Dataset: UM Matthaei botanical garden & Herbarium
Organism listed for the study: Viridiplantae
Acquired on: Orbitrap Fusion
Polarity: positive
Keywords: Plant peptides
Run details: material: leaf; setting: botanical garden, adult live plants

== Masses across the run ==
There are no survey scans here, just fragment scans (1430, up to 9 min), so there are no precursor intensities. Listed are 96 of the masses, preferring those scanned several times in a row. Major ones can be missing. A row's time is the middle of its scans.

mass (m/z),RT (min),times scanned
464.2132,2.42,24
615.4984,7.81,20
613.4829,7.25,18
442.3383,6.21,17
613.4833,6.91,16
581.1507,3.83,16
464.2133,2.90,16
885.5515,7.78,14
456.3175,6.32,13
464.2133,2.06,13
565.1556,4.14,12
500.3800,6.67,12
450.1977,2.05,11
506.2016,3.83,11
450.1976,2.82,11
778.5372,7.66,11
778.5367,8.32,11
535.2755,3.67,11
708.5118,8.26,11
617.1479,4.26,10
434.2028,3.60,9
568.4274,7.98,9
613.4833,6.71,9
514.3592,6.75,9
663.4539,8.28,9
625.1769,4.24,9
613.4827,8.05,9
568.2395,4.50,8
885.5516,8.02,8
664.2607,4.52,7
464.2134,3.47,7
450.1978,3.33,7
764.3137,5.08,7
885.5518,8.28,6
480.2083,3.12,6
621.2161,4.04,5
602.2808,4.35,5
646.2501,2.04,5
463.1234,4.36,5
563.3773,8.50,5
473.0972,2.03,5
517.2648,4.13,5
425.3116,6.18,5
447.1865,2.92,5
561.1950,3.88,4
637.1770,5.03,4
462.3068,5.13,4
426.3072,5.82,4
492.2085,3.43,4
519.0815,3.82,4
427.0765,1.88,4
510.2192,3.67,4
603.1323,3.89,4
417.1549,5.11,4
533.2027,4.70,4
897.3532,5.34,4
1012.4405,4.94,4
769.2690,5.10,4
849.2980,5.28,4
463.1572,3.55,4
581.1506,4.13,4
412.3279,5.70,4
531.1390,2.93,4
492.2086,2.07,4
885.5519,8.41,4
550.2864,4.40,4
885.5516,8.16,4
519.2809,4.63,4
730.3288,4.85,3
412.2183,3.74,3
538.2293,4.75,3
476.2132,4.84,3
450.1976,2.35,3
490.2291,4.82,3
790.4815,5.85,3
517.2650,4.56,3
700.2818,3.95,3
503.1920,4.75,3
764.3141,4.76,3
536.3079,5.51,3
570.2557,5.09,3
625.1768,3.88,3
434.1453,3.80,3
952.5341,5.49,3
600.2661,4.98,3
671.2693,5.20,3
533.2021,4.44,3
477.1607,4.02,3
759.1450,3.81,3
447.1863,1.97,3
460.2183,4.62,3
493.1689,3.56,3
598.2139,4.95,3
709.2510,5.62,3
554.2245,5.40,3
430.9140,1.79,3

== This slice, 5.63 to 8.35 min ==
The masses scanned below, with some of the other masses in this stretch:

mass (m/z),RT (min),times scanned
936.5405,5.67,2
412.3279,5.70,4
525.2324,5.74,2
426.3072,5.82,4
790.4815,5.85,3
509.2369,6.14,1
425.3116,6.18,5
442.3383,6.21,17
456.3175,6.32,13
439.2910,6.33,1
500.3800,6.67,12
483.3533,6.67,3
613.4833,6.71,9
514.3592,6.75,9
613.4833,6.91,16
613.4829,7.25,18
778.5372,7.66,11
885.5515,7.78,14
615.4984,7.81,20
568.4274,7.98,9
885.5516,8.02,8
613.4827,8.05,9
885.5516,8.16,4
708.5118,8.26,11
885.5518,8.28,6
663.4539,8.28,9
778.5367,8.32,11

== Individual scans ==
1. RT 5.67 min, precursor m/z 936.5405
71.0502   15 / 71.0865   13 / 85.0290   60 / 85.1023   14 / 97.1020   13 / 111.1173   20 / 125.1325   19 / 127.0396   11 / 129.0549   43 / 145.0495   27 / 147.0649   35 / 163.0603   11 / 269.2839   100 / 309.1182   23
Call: Low-mass fragments fit 163.0603 C6H11O5+, 145.0495 C6H9O4+, 129.0549 C6H9O3+, 125.1325 C9H17+, 111.1173 C8H15+.

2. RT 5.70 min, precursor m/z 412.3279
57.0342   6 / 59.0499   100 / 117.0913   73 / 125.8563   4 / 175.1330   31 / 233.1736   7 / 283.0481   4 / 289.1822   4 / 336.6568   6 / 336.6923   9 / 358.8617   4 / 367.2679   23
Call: Likely formula C20H42O7 ([M+NH4]+, ion C20H46NO7+). Estimated probability 0.96. Likely class: Organooxygen compounds.
Ranked candidates for C20H42O7 [M+NH4]+:
CCOC(C)COC(C)COC(C)COC(C)COC(C)COC(C)CO (24%)
CCOCC(C)OCC(C)OCC(C)OCC(C)OCC(C)OCC(C)O (20%)
something else (56%)
Peak assignments:
175.1330: C9H19O3+
117.0913: C6H13O2+
59.0499: C3H7O+
57.0342: C3H5O+

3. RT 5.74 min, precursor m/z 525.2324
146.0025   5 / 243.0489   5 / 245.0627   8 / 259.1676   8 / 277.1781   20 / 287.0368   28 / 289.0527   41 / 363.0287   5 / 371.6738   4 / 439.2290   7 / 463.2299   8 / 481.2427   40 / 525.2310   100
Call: Likely formula C24H38O11 ([M+Na]+, ion C24H38NaO11+). Estimated probability 0.91.
Peak assignments:
525.2310: precursor
463.2299: C23H36NaO8+ loss of CH2O3
439.2290: C21H36NaO8+ loss of C3H2O3
289.0527: C9H14NaO9+
287.0368: C9H12NaO9+
277.1781: C15H26NaO3+
259.1676: C15H24NaO2+
245.0627: C8H14NaO7+

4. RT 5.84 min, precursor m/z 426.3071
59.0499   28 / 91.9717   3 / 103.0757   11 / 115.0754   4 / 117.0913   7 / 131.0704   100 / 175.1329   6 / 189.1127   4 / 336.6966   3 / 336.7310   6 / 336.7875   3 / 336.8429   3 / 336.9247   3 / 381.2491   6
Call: Ion formula probably C20H44NO8+. Estimated probability 0.67.
Peak assignments:
381.2491: C18H37O8+ loss of C2H7N
175.1329: C9H19O3+
131.0704: C6H11O3+
117.0913: C6H13O2+
103.0757: C5H11O2+
59.0499: C3H7O+

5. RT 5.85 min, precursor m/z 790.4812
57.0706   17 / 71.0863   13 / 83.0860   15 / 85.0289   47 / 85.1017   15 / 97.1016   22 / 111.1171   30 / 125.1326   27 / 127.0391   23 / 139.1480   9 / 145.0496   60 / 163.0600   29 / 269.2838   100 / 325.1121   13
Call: Low-mass fragments fit 163.0600 C6H11O5+, 145.0496 C6H9O4+, 139.1480 C10H19+, 127.0391 C6H7O3+, 125.1326 C9H17+, 111.1171 C8H15+, 97.1016 C7H13+, 85.1017 C6H13+, 85.0289 C4H5O2+, 83.0860 C6H11+. Often a marker: 163.0600 (hexose oxonium); isomers are possible.

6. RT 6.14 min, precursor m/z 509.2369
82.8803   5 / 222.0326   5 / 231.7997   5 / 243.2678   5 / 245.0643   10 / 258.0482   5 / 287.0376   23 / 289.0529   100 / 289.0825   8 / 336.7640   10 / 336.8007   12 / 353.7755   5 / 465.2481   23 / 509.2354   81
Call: Likely formula C24H38O10 ([M+Na]+, ion C24H38NaO10+). Estimated probability 0.95.
Peak assignments:
509.2354: precursor
289.0529: C9H14NaO9+
287.0376: C9H12NaO9+
245.0643: C8H14NaO7+
243.2678: C16H35O+

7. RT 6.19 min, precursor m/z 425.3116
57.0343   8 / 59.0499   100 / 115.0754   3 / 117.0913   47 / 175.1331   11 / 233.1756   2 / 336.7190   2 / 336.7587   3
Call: Level 2: PPG (7) | C21H44O8 | [M+H]+ | CC(O)COC(C)COC(C)COC(C)COC(C)COC(C)COC(C)CO. Compound class: Organic oxygen compounds > Organooxygen compounds.
Peak assignments:
233.1756: C12H25O4+ loss of C9H20O4
175.1331: C9H19O3+
117.0913: C6H13O2+
115.0754: C6H11O2+
59.0499: C3H7O+
57.0343: C3H5O+

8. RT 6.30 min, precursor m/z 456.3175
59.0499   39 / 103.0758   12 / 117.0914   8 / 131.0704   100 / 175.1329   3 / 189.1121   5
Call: Likely formula C21H42O9 ([M+NH4]+, ion C21H46NO9+). Estimated probability 0.99. Likely class: Organooxygen compounds.
Ranked candidates for C21H42O9 [M+NH4]+:
CC(O)COC(C)COC(C)COC(C)COC(C)COC(C)COC(C)C(=O)O (in silico) (15%)
CC(O)COC(C)COC(C)COC(C)COC(C)COC(C)COCCC(=O)O (5%)
something else (80%)
Peak assignments:
189.1121: C9H17O4+
131.0704: C6H11O3+
117.0914: C6H13O2+
103.0758: C5H11O2+
59.0499: C3H7O+

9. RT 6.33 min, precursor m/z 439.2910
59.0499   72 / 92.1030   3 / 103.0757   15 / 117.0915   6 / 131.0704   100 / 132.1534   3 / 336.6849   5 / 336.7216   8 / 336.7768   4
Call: Comes out with scan 8, and together they fit one molecule, C21H42O9, as [M+NH4]+ there and [M+H]+ here. That would make the ion C21H43O9+.
Ranked candidates for C21H42O9 [M+H]+:
CC(O)COC(C)COC(C)COC(C)COC(C)COC(C)COC(C)C(=O)O (in silico) (17%)
CC(O)COC(C)COC(C)COC(C)COC(C)COC(C)COCCC(=O)O (8%)
something else (75%)
Peak assignments:
131.0704: C6H11O3+
117.0915: C6H13O2+
103.0757: C5H11O2+
59.0499: C3H7O+

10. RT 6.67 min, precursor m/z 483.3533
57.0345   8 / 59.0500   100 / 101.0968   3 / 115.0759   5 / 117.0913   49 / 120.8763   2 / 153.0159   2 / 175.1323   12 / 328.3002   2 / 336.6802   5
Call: C24H50O9, seen as [M+H]+. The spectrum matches PPG (8), CC(O)COC(C)COC(C)COC(C)COC(C)COC(C)COC(C)COC(C)CO (MSI level 2). Belongs to Organic oxygen compounds > Organooxygen compounds.
Peak assignments:
175.1323: C9H19O3+
117.0913: C6H13O2+
115.0759: C6H11O2+
101.0968: C6H13O+
59.0500: C3H7O+

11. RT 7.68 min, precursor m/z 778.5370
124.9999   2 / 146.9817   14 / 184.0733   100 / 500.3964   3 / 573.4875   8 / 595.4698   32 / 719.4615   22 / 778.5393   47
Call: Composition C42H78NNaO8P+; not identified further. Estimated probability 0.97. Likely class: Glycerophospholipids.
Peak assignments:
778.5393: precursor
719.4615: C39H69NaO8P+ loss of C3H9N
146.9817: C2H5NaO4P+

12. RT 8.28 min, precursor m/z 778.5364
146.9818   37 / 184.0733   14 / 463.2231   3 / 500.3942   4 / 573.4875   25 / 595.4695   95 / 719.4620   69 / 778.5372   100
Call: Ion formula probably C42H78NNaO8P+. Estimated probability 0.51. Likely class: Glycerophospholipids.
Peak assignments:
778.5372: precursor
719.4620: C39H69NaO8P+ loss of C3H9N
573.4875: C37H65O4+
146.9818: C2H5NaO4P+

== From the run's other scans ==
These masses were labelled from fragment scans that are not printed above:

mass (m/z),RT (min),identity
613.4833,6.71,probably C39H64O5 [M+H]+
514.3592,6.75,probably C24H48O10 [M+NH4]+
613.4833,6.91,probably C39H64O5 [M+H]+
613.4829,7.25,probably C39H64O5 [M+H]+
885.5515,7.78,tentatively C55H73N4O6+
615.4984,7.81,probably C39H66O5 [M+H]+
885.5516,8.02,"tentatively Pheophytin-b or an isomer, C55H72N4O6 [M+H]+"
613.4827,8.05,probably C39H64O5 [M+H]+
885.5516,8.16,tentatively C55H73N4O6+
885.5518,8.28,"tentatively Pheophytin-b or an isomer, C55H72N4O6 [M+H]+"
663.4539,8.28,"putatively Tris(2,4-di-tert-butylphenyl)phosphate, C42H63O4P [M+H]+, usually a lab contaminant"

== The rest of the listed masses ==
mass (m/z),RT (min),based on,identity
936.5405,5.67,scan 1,unknown
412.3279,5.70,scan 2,probably C20H42O7 [M+NH4]+
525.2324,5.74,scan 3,probably C24H38O11 [M+Na]+
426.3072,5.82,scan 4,tentatively C20H44NO8+
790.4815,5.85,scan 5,unknown
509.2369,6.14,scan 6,probably C24H38O10 [M+Na]+
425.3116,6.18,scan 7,"putatively PPG (7), C21H44O8 [M+H]+, usually a lab contaminant"
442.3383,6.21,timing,"probably [M+NH4]+ of the molecule that gives 425.3116 (putatively PPG (7)), usually a lab contaminant"
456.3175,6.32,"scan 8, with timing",probably [M+NH4]+ of the molecule that gives 439.2910 (C21H42O9)
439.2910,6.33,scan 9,probably C21H42O9 [M+H]+
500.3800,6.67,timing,"probably [M+NH4]+ of the molecule that gives 483.3533 (putatively PPG (8)), usually a lab contaminant"
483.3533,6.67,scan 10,"putatively PPG (8), C24H50O9 [M+H]+, usually a lab contaminant"
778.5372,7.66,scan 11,C42H78NNaO8P+
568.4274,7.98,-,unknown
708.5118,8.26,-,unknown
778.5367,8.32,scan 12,tentatively C42H78NNaO8P+

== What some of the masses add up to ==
- At 6.18 min, 2 masses probably come from one molecule, putatively PPG (7) (C21H44O8), usually a lab contaminant: 425.3116 [M+H]+ and 442.3383 [M+NH4]+.
- At 6.33 min, 2 masses probably come from one molecule, C21H42O9: 439.2910 [M+H]+ and 456.3175 [M+NH4]+.
- At 6.67 min, 2 masses probably come from one molecule, putatively PPG (8) (C24H50O9), usually a lab contaminant: 483.3533 [M+H]+ and 500.3800 [M+NH4]+.